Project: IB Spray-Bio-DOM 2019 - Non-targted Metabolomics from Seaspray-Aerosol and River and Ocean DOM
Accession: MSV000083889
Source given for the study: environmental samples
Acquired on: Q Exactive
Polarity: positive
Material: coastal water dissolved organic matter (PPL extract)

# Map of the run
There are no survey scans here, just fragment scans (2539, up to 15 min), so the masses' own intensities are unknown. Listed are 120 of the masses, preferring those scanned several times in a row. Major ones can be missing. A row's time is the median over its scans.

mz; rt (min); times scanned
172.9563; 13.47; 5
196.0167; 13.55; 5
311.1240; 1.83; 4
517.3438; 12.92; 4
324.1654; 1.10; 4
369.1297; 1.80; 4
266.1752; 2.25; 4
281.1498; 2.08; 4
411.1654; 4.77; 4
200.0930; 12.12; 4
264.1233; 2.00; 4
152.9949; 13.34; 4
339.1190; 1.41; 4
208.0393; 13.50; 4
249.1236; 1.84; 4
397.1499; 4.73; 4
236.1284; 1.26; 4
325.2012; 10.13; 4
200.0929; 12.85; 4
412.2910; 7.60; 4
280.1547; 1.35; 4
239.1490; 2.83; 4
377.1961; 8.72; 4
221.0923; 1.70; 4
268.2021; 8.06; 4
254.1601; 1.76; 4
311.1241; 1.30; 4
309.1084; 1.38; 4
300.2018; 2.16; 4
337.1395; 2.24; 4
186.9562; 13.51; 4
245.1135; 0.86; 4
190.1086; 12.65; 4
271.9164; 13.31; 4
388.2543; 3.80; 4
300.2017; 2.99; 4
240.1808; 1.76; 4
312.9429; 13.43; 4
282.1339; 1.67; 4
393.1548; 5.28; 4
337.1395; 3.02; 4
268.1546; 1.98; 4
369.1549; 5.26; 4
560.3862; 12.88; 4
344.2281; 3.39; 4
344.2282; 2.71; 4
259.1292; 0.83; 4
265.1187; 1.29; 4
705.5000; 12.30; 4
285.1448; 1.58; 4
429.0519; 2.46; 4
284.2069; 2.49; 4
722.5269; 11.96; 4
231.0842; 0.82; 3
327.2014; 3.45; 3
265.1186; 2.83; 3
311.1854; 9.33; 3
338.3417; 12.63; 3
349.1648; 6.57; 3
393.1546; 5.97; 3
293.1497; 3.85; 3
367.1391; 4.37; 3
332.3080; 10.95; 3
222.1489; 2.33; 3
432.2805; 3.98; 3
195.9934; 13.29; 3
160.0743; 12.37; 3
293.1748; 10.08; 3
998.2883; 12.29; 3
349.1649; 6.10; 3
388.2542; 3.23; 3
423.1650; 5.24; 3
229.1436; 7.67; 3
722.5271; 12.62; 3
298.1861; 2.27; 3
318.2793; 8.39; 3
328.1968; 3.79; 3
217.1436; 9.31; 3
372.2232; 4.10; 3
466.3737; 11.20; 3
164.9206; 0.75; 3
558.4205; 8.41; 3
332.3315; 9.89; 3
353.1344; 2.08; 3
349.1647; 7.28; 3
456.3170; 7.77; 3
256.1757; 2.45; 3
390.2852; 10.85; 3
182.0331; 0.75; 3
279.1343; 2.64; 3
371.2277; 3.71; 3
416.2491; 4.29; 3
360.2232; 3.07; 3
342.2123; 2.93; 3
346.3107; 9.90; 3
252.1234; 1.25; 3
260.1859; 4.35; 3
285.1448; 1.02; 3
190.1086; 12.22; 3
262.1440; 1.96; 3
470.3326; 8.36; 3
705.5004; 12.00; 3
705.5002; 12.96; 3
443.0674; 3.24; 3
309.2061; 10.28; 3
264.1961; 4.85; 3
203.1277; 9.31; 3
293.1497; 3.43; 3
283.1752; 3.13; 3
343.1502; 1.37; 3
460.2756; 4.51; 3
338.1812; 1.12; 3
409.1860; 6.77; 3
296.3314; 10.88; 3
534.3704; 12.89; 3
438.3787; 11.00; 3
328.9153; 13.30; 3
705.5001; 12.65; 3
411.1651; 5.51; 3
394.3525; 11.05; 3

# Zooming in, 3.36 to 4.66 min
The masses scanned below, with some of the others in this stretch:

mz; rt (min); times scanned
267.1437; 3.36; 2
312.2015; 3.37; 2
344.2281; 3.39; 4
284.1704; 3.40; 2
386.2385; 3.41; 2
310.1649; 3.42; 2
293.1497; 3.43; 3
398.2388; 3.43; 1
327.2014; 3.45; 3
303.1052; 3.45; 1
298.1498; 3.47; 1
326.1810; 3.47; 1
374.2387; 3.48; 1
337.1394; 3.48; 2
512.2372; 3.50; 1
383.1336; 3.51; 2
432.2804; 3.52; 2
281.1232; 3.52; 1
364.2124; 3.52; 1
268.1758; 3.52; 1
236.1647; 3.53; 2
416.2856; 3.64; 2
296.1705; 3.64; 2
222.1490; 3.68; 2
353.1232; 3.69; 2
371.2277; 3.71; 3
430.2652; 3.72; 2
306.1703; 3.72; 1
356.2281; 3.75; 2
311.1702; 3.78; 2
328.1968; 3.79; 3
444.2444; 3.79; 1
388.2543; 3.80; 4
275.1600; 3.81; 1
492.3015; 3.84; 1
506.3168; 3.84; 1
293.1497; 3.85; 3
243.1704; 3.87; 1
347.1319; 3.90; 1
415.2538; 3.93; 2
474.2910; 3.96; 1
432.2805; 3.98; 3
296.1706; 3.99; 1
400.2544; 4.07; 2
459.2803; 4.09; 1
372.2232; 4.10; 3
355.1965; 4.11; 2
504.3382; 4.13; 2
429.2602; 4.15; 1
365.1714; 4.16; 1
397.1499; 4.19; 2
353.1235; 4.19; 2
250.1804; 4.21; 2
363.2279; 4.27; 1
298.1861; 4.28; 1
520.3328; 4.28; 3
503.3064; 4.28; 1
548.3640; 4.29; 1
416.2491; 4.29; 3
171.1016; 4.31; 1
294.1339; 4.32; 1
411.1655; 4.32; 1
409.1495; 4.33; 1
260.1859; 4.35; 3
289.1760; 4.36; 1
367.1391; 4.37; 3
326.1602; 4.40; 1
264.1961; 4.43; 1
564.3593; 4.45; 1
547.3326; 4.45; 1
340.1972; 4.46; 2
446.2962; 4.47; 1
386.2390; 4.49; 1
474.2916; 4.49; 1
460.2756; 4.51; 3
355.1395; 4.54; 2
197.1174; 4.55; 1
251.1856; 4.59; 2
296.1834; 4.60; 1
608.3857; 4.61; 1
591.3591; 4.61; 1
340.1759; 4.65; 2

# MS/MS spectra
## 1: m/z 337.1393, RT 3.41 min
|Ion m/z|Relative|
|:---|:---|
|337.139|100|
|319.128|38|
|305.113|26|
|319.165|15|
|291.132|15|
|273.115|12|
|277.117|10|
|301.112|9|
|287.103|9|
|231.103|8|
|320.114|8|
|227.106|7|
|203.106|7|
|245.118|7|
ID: Composition C16H21N2O6+; not identified further.
Fragment ions: 203.106 = C13H15O2+ | 227.106 = C15H15O2+ | 231.103 = C14H15O3+ | 287.103 = C15H15N2O4+ | 305.113 = C15H17N2O5+ | 320.114 = C16H18NO6+ | 337.139 = C16H21N2O6+ (precursor)

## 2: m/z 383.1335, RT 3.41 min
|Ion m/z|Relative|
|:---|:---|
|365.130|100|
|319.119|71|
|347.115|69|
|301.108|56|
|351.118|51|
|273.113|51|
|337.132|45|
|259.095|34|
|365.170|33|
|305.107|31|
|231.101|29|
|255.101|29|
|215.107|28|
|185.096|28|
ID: No formula scored well. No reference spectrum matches.

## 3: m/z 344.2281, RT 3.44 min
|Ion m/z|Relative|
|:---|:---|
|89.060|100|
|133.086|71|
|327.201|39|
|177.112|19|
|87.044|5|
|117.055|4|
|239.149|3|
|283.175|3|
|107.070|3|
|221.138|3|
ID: Tentatively heptaethylene glycol, OCCOCCOCCOCCOCCOCCOCCO (C14H30O8, [M+NH4]+). Class: Organooxygen compounds.
Fragment ions: 87.044 = C4H7O2+ | 89.060 = C4H9O2+ | 117.055 = C5H9O3+ | 133.086 = C6H13O3+ | 177.112 = C8H17O4+ | 327.201 = C14H31O8+
Ranked candidates for C14H30O8 [M+NH4]+: heptaethylene glycol, OCCOCCOCCOCCOCCOCCOCCO 0.56 | none of these 0.44

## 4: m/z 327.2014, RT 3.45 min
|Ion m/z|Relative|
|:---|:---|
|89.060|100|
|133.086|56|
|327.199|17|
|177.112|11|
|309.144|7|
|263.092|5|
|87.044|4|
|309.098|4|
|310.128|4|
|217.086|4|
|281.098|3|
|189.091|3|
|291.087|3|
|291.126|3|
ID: Elutes with scan 3, and the two masses fit one molecule, C14H30O8, as [M+NH4]+ there and [M+H]+ here. [M+H]+ of C14H30O8; probably heptaethylene glycol, OCCOCCOCCOCCOCCOCCOCCO or a near isomer.
Fragment ions: 87.044 = C4H7O2+ | 89.060 = C4H9O2+ | 133.086 = C6H13O3+ | 177.112 = C8H17O4+ | 327.199 = C14H31O8+ (precursor)
Ranked candidates for C14H30O8 [M+H]+: heptaethylene glycol, OCCOCCOCCOCCOCCOCCOCCO 0.14 | none of these 0.86

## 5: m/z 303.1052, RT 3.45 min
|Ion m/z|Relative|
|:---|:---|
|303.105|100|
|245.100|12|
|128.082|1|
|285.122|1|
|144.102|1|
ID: Ion formula probably C11H20NaO8+. A better scan would help confirm this.
Fragment ions: 245.100 = C9H18NaO6+ | 303.105 = C11H20NaO8+ (precursor)

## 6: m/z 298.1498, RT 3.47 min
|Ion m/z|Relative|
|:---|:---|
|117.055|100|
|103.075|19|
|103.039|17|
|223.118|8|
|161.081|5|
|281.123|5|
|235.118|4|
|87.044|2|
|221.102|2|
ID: Tentatively COC(=O)COCCOCCOCCOCC(=O)O (C11H20O8, [M+NH4]+). Class: Carboxylic acids and derivatives.
Fragment ions: 103.039 = C4H7O3+ | 103.075 = C5H11O2+ | 117.055 = C5H9O3+ | 161.081 = C7H13O4+ | 223.118 = C9H19O6+ | 235.118 = C10H19O6+ | 281.123 = C11H21O8+
Ranked candidates for C11H20O8 [M+NH4]+: COC(=O)COCCOCCOCCOCC(=O)O 0.57 | none of these 0.43

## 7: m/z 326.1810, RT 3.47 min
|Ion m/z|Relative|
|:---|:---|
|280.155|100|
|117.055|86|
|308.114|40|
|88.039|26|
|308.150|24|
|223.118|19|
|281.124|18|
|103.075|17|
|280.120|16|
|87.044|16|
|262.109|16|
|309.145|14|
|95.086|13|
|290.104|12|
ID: Ion formula probably C13H28NO8+.

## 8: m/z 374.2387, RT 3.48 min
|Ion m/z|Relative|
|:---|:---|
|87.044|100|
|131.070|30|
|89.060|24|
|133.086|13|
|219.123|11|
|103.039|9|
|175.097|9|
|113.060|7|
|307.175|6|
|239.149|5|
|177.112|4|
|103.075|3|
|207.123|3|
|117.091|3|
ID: Ion formula probably C15H36NO9+.
Fragment ions: 87.044 = C4H7O2+ | 89.060 = C4H9O2+ | 103.039 = C4H7O3+ | 113.060 = C6H9O2+ | 131.070 = C6H11O3+ | 133.086 = C6H13O3+ | 175.097 = C8H15O4+ | 177.112 = C8H17O4+ | 239.149 = C10H23O6+ | 307.175 = C14H27O7+
Ranked candidates for C15H32O9 [M+NH4]+: COC(O)COCCOCCOCCOCCOCCOCCO 0.41 | none of these 0.59

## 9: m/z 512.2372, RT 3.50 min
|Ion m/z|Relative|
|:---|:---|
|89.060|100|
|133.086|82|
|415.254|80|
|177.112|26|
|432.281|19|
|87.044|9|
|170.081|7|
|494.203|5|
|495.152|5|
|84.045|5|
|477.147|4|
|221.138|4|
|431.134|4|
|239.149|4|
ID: Tentatively O=S(=O)(O)OCCOCCOCCOCCOCCOCCOCCOCCOCCO (C18H38O13S, [M+NH4]+). Class: Organic sulfuric acids and derivatives.
Fragment ions: 87.044 = C4H7O2+ | 89.060 = C4H9O2+ | 133.086 = C6H13O3+ | 170.081 = C8H12NO3+ | 177.112 = C8H17O4+ | 415.254 = C18H39O10+
Ranked candidates for C18H38O13S [M+NH4]+: O=S(=O)(O)OCCOCCOCCOCCOCCOCCOCCOCCOCCO 0.70 | none of these 0.30

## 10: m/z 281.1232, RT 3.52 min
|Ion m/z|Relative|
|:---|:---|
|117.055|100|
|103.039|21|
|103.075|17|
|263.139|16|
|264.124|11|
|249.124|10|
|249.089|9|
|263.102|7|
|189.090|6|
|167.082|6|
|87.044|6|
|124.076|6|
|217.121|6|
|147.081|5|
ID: Comes out with scan 6, and together they fit one molecule, C11H20O8, as [M+NH4]+ there and [M+H]+ here. Tentatively COC(=O)COCCOCCOCCOCC(=O)O or a related isomer (C11H20O8, [M+H]+).
Fragment ions: 87.044 = C4H7O2+ | 103.039 = C4H7O3+ | 103.075 = C5H11O2+ | 117.055 = C5H9O3+ | 147.081 = C10H11O+
Ranked candidates for C11H20O8 [M+H]+: COC(=O)COCCOCCOCCOCC(=O)O 0.27 | none of these 0.73

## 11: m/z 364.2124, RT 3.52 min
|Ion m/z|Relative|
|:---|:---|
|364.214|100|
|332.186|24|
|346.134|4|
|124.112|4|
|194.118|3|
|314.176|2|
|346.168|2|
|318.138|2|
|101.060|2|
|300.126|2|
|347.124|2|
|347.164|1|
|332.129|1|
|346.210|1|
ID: Ion C20H30NO5+, likely [M+H]+ of C20H29NO5; structure open.
Fragment ions: 101.060 = C5H9O2+ | 124.112 = C8H14N+ | 194.118 = C11H16NO2+ | 314.176 = C19H24NO3+ | 332.186 = C19H26NO4+ | 364.214 = C20H30NO5+ (precursor)

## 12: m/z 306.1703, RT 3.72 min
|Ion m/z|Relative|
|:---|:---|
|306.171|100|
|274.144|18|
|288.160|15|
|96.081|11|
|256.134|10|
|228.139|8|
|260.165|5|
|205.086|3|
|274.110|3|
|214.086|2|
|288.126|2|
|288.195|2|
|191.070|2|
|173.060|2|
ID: Ion C17H24NO4+, likely [M+H]+ of C17H23NO4; structure open.
Fragment ions: 96.081 = C6H10N+ | 173.060 = C11H9O2+ | 191.070 = C11H11O3+ | 205.086 = C12H13O3+ | 228.139 = C15H18NO+ | 256.134 = C16H18NO2+ | 260.165 = C16H22NO2+ | 274.144 = C16H20NO3+ | 288.160 = C17H22NO3+ | 306.171 = C17H24NO4+ (precursor)

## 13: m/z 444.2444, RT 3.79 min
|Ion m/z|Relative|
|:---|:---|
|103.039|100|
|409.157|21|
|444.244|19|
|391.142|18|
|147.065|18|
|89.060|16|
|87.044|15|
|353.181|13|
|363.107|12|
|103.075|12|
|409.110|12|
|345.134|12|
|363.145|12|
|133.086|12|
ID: Ion C18H38NO11+, likely [M+NH4]+ of C18H34O11; structure open. Class: Carboxylic acids and derivatives.
Fragment ions: 87.044 = C4H7O2+ | 89.060 = C4H9O2+ | 103.039 = C4H7O3+ | 103.075 = C5H11O2+ | 133.086 = C6H13O3+ | 147.065 = C6H11O4+ | 353.181 = C15H29O9+ | 444.244 = C18H38NO11+ (precursor)

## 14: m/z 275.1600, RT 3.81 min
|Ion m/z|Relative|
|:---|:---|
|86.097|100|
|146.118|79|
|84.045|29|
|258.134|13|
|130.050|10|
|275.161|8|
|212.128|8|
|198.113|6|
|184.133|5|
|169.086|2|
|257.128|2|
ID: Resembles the [M+H]+ spectrum of gamma-Glutamylleucine (CC(C)CC(NC(=O)CCC(N)C(=O)O)C(=O)O, m/z 261.1445); the precursor differs by +CH2. Likely C12H22N2O5, observed as [M+H]+. Probably one more CH2 (methylated form or homolog); the site is not known.
Fragment ions: 84.045 = C4H6NO+ | 86.097 = C5H12N+ | 130.050 = C5H8NO3+ | 146.118 = C7H16NO2+ | 169.086 = C9H13O3+ | 184.133 = C10H18NO2+ | 198.113 = C10H16NO3+ | 212.128 = C11H18NO3+ | 258.134 = C12H20NO5+ | 275.161 = C12H23N2O5+ (precursor)

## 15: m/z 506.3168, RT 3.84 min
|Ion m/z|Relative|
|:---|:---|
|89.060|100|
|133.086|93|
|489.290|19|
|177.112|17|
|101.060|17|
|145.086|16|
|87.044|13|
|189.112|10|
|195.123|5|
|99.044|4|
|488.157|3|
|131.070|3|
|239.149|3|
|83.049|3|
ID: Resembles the [M+NH4]+ spectrum of undecaethylene glycol (OCCOCCOCCOCCOCCOCCOCCOCCOCCOCCOCCO, m/z 520.3328); the precursor differs by -CH2. Formula C21H44O12, [M+NH4]+. The link is tentative.
Fragment ions: 87.044 = C4H7O2+ | 89.060 = C4H9O2+ | 131.070 = C6H11O3+ | 133.086 = C6H13O3+ | 177.112 = C8H17O4+ | 489.290 = C21H45O12+

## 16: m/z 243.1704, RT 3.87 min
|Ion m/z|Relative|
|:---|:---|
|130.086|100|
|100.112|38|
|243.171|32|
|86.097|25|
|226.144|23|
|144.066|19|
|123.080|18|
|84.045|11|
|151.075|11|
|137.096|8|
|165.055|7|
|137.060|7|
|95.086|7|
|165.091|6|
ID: Ion C12H23N2O3+, likely [M+H]+ of C12H22N2O3; structure open. Class: Carboxylic acids and derivatives.
Fragment ions: 84.045 = C4H6NO+ | 86.097 = C5H12N+ | 95.086 = C7H11+ | 100.112 = C6H14N+ | 123.080 = C8H11O+ | 130.086 = C6H12NO2+ | 137.096 = C9H13O+ | 144.066 = C6H10NO3+ | 151.075 = C9H11O2+ | 165.091 = C10H13O2+ | 226.144 = C12H20NO3+ | 243.171 = C12H23N2O3+ (precursor)

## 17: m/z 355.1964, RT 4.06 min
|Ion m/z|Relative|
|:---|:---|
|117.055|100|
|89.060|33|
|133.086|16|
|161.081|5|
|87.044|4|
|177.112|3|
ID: Composition C15H31O9+; not identified further. Class: Carboxylic acids and derivatives.
Fragment ions: 89.060 = C4H9O2+ | 117.055 = C5H9O3+ | 133.086 = C6H13O3+ | 161.081 = C7H13O4+

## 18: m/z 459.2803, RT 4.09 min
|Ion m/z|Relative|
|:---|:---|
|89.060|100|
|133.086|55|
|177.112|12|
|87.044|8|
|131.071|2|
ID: Composition C20H43O11+; not identified further. Class: Organooxygen compounds.
Fragment ions: 87.044 = C4H7O2+ | 89.060 = C4H9O2+ | 133.086 = C6H13O3+ | 177.112 = C8H17O4+

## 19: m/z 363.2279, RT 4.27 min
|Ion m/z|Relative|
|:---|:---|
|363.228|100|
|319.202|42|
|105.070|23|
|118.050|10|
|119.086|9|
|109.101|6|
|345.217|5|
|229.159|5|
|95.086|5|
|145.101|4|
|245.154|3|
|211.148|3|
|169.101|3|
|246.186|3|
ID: Composition C20H31N2O4+; not identified further.
Fragment ions: 95.086 = C7H11+ | 105.070 = C8H9+ | 109.101 = C8H13+ | 118.050 = C4H8NO3+ | 119.086 = C9H11+ | 145.101 = C11H13+ | 169.101 = C13H13+ | 211.148 = C16H19+ | 229.159 = C16H21O+ | 245.154 = C16H21O2+ | 246.186 = C16H24NO+ | 319.202 = C18H27N2O3+ | 345.217 = C20H29N2O3+ | 363.228 = C20H31N2O4+ (precursor)

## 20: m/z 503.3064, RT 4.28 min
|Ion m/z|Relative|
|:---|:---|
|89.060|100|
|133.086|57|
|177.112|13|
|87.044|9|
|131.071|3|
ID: Putatively undecaethylene glycol (C22H46O12, [M+H]+): OCCOCCOCCOCCOCCOCCOCCOCCOCCOCCOCCO. Class: Organic oxygen compounds > Organooxygen compounds.
Fragment ions: 87.044 = C4H7O2+ | 89.060 = C4H9O2+ (piece *CCOCCO) | 131.071 = C6H11O3+ | 133.086 = C6H13O3+ (piece *CCOCCOCCO) | 177.112 = C8H17O4+ (piece *CCOCCOCCOCCO)

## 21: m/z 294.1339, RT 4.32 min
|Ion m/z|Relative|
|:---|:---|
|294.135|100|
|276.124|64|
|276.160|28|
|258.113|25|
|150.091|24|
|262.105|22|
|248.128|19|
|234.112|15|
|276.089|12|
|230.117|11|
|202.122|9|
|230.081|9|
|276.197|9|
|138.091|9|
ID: Ion C15H20NO5+, likely [M+H]+ of C15H19NO5; structure open.
Fragment ions: 138.091 = C8H12NO+ | 150.091 = C9H12NO+ | 202.122 = C13H16NO+ | 230.081 = C13H12NO3+ | 230.117 = C14H16NO2+ | 234.112 = C13H16NO3+ | 248.128 = C14H18NO3+ | 258.113 = C15H16NO3+ | 276.124 = C15H18NO4+ | 294.135 = C15H20NO5+ (precursor)

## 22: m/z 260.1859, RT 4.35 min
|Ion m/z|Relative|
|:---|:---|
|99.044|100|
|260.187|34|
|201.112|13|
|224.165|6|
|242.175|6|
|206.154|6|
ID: Composition C13H26NO4+; not identified further.
Fragment ions: 99.044 = C5H7O2+ | 201.112 = C10H17O4+ | 206.154 = C13H20NO+ | 224.165 = C13H22NO2+ | 242.175 = C13H24NO3+ | 260.187 = C13H26NO4+ (precursor)

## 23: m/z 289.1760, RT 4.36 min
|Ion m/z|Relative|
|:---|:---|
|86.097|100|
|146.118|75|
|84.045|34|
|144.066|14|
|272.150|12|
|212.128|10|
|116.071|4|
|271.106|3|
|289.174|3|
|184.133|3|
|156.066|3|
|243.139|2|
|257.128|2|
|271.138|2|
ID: Ion C13H25N2O5+, likely [M+H]+ of C13H24N2O5; structure open. Class: Carboxylic acids and derivatives.
Fragment ions: 84.045 = C4H6NO+ | 86.097 = C5H12N+ | 116.071 = C5H10NO2+ | 144.066 = C6H10NO3+ | 146.118 = C7H16NO2+ | 212.128 = C11H18NO3+ | 272.150 = C13H22NO5+ | 289.174 = C13H25N2O5+ (precursor)
Ranked candidates for C13H24N2O5 [M+H]+: COC(=O)C(N)CCC(=O)NC(CC(C)C)C(=O)OC (in silico) 0.13 | none of these 0.87

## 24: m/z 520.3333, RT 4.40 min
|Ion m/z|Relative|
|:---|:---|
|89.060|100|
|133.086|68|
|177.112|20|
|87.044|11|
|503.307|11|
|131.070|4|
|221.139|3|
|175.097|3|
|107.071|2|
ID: Comes out with scan 20, and the two masses fit one molecule, C22H46O12, as [M+H]+ there and [M+NH4]+ here. Neutral formula C22H46O12 ([M+NH4]+); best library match undecaethylene glycol, SMILES OCCOCCOCCOCCOCCOCCOCCOCCOCCOCCOCCO. Isomers are not excluded. (Organic oxygen compounds > Organooxygen compounds).
Fragment ions: 87.044 = C4H7O2+ | 89.060 = C4H9O2+ (piece *CCOCCO) | 131.070 = C6H11O3+ | 133.086 = C6H13O3+ (piece *CCOCCOCCO) | 175.097 = C8H15O4+ | 177.112 = C8H17O4+ (piece *CCOCCOCCOCCO) | 221.139 = C10H21O5+ (piece *CCOCCOCCOCCOCCO) | 503.307 = C22H47O12+

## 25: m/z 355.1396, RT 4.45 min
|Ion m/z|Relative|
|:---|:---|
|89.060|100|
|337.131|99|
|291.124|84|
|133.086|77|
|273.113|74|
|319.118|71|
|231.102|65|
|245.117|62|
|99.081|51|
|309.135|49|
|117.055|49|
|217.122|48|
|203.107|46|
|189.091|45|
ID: Ion C17H23O8+, likely [M+H]+ of C17H22O8; structure open.
Fragment ions: 89.060 = C4H9O2+ | 99.081 = C6H11O+ | 117.055 = C5H9O3+ | 133.086 = C6H13O3+ | 189.091 = C12H13O2+ | 203.107 = C13H15O2+ | 217.122 = C14H17O2+ | 231.102 = C14H15O3+ | 245.117 = C15H17O3+ | 273.113 = C16H17O4+ | 291.124 = C16H19O5+ | 319.118 = C17H19O6+

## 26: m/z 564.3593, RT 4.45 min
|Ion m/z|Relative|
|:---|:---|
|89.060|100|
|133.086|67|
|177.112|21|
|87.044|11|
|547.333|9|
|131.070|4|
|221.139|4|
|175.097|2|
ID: [M+NH4]+ of dodecaethylene glycol (C24H50O13); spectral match. OCCOCCOCCOCCOCCOCCOCCOCCOCCOCCOCCOCCO. Compound class: Organic oxygen compounds / Organooxygen compounds.
Fragment ions: 87.044 = C4H7O2+ | 89.060 = C4H9O2+ (piece *CCOCCO) | 131.070 = C6H11O3+ | 133.086 = C6H13O3+ (piece *CCOCCOCCO) | 175.097 = C8H15O4+ | 177.112 = C8H17O4+ (piece *CCOCCOCCOCCO) | 221.139 = C10H21O5+ (piece *CCOCCOCCOCCOCCO) | 547.333 = C24H51O13+

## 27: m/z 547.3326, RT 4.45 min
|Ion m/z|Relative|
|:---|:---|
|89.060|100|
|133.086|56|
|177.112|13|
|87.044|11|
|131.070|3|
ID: Appears at about the same time as scan 26, and together they fit one molecule, C24H50O13, as [M+NH4]+ there and [M+H]+ here. So this ion is probably C24H51O13+.
Fragment ions: 87.044 = C4H7O2+ | 89.060 = C4H9O2+ | 133.086 = C6H13O3+ | 177.112 = C8H17O4+

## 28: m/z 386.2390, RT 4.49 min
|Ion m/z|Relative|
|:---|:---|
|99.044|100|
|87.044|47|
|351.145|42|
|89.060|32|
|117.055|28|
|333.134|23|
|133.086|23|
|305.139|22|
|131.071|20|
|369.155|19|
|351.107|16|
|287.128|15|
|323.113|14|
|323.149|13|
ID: Ion C16H36NO9+, likely [M+NH4]+ of C16H32O9; structure open.
Fragment ions: 87.044 = C4H7O2+ | 89.060 = C4H9O2+ | 99.044 = C5H7O2+ | 117.055 = C5H9O3+ | 131.071 = C6H11O3+ | 133.086 = C6H13O3+

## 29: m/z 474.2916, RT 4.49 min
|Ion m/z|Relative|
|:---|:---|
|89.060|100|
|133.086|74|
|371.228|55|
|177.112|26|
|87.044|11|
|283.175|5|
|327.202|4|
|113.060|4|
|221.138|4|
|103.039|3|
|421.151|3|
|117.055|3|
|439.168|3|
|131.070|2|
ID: Ion C20H44NO11+, likely [M+NH4]+ of C20H40O11; structure open.
Fragment ions: 87.044 = C4H7O2+ | 89.060 = C4H9O2+ | 133.086 = C6H13O3+ | 177.112 = C8H17O4+ | 283.175 = C12H27O7+ | 371.228 = C16H35O9+

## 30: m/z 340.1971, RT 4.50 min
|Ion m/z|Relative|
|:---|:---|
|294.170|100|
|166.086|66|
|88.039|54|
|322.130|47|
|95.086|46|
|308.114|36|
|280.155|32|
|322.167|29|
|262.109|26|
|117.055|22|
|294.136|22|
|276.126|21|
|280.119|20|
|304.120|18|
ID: Ion formula probably C14H30NO8+. A better scan would help confirm this.

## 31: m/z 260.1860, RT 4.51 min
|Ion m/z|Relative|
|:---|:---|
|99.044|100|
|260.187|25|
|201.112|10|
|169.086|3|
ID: Composition C13H26NO4+; not identified further.
Fragment ions: 99.044 = C5H7O2+ | 201.112 = C10H17O4+ | 260.187 = C13H26NO4+ (precursor)
Ranked candidates for C13H26NO4 [M]+: [4-carboxy-3-(3-methylbutanoyloxy)butyl]-trimethylazanium, CC(C)CC(=O)OC(CC[N+](C)(C)C)CC(=O)O 0.09 | (4-carboxy-3-pentanoyloxybutyl)-trimethylazanium, CCCCC(=O)OC(CC[N+](C)(C)C)CC(=O)O 0.05 | none of these 0.86

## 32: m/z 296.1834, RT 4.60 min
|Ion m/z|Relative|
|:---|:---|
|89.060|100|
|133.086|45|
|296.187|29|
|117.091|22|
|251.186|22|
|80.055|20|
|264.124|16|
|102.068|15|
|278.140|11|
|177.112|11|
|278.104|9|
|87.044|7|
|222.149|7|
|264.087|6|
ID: Composition C14H27NNaO4+; not identified further. Another ion of the same compound would help confirm this.
Fragment ions: 87.044 = C4H7O2+ | 117.091 = C6H13O2+ | 222.149 = C13H20NO2+

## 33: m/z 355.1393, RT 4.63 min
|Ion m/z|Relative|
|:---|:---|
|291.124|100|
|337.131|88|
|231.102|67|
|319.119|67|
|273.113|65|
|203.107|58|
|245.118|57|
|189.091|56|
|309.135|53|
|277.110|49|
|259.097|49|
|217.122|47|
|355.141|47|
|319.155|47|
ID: Ion C17H23O8+, likely [M+H]+ of C17H22O8; structure open.
Fragment ions: 189.091 = C12H13O2+ | 203.107 = C13H15O2+ | 217.122 = C14H17O2+ | 231.102 = C14H15O3+ | 245.118 = C15H17O3+ | 259.097 = C15H15O4+ | 273.113 = C16H17O4+ | 291.124 = C16H19O5+ | 319.119 = C17H19O6+ | 355.141 = C17H23O8+ (precursor)

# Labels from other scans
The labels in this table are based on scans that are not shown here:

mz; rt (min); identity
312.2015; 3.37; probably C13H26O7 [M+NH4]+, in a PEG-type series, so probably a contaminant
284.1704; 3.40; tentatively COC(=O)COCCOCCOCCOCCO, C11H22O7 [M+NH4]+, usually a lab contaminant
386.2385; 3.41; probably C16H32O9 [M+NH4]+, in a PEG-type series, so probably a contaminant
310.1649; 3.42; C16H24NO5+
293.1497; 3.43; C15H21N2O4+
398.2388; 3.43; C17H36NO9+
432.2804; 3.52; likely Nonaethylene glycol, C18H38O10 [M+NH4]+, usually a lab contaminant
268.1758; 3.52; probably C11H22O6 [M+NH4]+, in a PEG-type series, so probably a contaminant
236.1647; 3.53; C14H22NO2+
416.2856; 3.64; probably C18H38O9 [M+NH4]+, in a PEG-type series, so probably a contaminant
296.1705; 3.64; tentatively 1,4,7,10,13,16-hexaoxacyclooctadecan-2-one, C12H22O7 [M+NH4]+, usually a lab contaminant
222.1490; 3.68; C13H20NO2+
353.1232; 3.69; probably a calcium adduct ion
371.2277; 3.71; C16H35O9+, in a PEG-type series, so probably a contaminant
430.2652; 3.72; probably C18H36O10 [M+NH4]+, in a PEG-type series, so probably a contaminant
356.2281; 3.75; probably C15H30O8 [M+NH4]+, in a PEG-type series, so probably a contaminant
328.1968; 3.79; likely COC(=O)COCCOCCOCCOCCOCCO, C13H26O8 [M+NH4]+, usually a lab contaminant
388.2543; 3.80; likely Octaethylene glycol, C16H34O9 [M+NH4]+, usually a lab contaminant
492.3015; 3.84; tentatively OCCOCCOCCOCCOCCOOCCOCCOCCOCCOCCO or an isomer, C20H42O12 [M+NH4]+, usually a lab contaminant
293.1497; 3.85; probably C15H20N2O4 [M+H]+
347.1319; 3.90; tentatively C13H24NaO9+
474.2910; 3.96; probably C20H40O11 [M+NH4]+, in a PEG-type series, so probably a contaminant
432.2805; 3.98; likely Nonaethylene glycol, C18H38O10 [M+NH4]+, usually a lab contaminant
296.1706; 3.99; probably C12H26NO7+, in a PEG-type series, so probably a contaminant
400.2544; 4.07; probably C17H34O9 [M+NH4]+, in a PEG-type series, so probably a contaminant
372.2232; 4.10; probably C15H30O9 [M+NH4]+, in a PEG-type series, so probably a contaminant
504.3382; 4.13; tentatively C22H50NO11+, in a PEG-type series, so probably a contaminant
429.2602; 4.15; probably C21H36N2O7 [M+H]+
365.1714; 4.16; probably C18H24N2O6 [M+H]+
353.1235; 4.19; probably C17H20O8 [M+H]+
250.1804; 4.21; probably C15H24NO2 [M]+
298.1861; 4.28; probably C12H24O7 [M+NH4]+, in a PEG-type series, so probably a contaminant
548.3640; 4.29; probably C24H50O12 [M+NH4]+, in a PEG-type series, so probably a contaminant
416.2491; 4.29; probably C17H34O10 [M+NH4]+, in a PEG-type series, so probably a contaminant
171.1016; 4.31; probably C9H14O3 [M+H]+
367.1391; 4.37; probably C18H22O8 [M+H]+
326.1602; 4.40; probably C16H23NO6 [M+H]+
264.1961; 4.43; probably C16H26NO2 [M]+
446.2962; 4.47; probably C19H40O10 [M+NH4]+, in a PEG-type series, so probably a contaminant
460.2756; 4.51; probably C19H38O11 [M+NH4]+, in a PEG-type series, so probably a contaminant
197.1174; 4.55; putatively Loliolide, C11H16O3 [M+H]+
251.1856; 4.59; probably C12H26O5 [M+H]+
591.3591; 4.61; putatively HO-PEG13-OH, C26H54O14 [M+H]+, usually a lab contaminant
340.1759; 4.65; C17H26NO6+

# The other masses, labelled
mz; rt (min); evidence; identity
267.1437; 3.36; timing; probably [M+H]+ of the molecule that gives 284.1704 (tentatively COC(=O)COCCOCCOCCOCCO), usually a lab contaminant
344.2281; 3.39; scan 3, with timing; probably [M+NH4]+ of the molecule that gives 327.2014 (likely heptaethylene glycol or an isomer), usually a lab contaminant
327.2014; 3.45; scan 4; likely heptaethylene glycol or an isomer, C14H30O8 [M+H]+, usually a lab contaminant
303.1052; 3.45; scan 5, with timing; probably [M+Na]+ of the molecule that gives 281.1232 (tentatively COC(=O)COCCOCCOCCOCC(=O)O or an isomer), usually a lab contaminant
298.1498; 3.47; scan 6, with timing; probably [M+NH4]+ of the molecule that gives 281.1232 (tentatively COC(=O)COCCOCCOCCOCC(=O)O or an isomer), usually a lab contaminant
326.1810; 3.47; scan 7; tentatively C13H28NO8+
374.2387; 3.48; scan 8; tentatively C15H36NO9+, in a PEG-type series, so probably a contaminant
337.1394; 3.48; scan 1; C16H21N2O6+
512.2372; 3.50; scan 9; tentatively O=S(=O)(O)OCCOCCOCCOCCOCCOCCOCCOCCOCCO, C18H38O13S [M+NH4]+, usually a lab contaminant
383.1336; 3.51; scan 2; unassigned
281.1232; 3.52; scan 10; tentatively COC(=O)COCCOCCOCCOCC(=O)O or an isomer, C11H20O8 [M+H]+, usually a lab contaminant
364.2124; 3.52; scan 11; probably C20H29NO5 [M+H]+
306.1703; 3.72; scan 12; probably C17H23NO4 [M+H]+
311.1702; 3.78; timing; probably [M+H]+ of the molecule that gives 328.1968 (likely COC(=O)COCCOCCOCCOCCOCCO), usually a lab contaminant
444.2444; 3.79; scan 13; probably C18H34O11 [M+NH4]+
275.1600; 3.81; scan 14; probably C12H22N2O5 [M+H]+
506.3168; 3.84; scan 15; probably C21H44O12 [M+NH4]+, in a PEG-type series, so probably a contaminant
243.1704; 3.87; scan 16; probably C12H22N2O3 [M+H]+
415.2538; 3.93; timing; probably [M+H]+ of the molecule that gives 432.2805 (likely Nonaethylene glycol), usually a lab contaminant
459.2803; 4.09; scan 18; C20H43O11+, in a PEG-type series, so probably a contaminant
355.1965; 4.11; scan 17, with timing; probably [M+H]+ of the molecule that gives 372.2232 (C15H30O9), in a PEG-type series, so probably a contaminant
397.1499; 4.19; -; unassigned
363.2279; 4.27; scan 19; C20H31N2O4+
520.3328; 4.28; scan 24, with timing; probably [M+NH4]+ of the molecule that gives 503.3064 (putatively undecaethylene glycol), usually a lab contaminant
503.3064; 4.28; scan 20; putatively undecaethylene glycol, C22H46O12 [M+H]+, usually a lab contaminant
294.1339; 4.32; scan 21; probably C15H19NO5 [M+H]+
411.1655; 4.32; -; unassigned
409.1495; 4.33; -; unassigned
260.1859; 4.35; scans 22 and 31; C13H26NO4+
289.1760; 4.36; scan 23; probably C13H24N2O5 [M+H]+
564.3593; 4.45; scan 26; putatively dodecaethylene glycol, C24H50O13 [M+NH4]+, usually a lab contaminant
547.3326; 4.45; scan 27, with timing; probably [M+H]+ of the molecule that gives 564.3593 (putatively dodecaethylene glycol), usually a lab contaminant
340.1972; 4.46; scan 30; tentatively C14H30NO8+, in a PEG-type series, so probably a contaminant
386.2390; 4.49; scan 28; probably C16H32O9 [M+NH4]+, in a PEG-type series, so probably a contaminant
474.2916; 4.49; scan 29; probably C20H40O11 [M+NH4]+, in a PEG-type series, so probably a contaminant
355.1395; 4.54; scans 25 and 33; probably C17H22O8 [M+H]+
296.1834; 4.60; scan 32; probably C14H27NNaO4+
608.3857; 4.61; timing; probably [M+NH4]+ of the molecule that gives 591.3591 (putatively HO-PEG13-OH), usually a lab contaminant

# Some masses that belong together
- At 3.40 min, 2 masses probably come from one molecule, tentatively COC(=O)COCCOCCOCCOCCO (C11H22O7), usually a lab contaminant: 284.1704 [M+NH4]+ and 267.1437 [M+H]+.
- At 3.45 min, 2 masses probably come from one molecule, likely heptaethylene glycol or an isomer (C14H30O8), usually a lab contaminant: 327.2014 [M+H]+ and 344.2281 [M+NH4]+.
- At 3.52 min, 3 masses probably come from one molecule, tentatively COC(=O)COCCOCCOCCOCC(=O)O or an isomer (C11H20O8), usually a lab contaminant: 281.1232 [M+H]+, 303.1052 [M+Na]+ and 298.1498 [M+NH4]+.
- At 3.79 min, 2 masses probably come from one molecule, likely COC(=O)COCCOCCOCCOCCOCCO (C13H26O8), usually a lab contaminant: 328.1968 [M+NH4]+ and 311.1702 [M+H]+.
- At 3.98 min, 2 masses probably come from one molecule, likely Nonaethylene glycol (C18H38O10), usually a lab contaminant: 432.2805 [M+NH4]+ and 415.2538 [M+H]+.
- At 4.10 min, 2 masses probably come from one molecule, C15H30O9, in a PEG-type series, so probably a contaminant: 372.2232 [M+NH4]+ and 355.1965 [M+H]+.
- At 4.28 min, 2 masses probably come from one molecule, putatively undecaethylene glycol (C22H46O12), usually a lab contaminant: 503.3064 [M+H]+ and 520.3328 [M+NH4]+.
- At 4.45 min, 2 masses probably come from one molecule, putatively dodecaethylene glycol (C24H50O13), usually a lab contaminant: 564.3593 [M+NH4]+ and 547.3326 [M+H]+.
- At 4.61 min, 2 masses probably come from one molecule, putatively HO-PEG13-OH (C26H54O14), usually a lab contaminant: 591.3591 [M+H]+ and 608.3857 [M+NH4]+.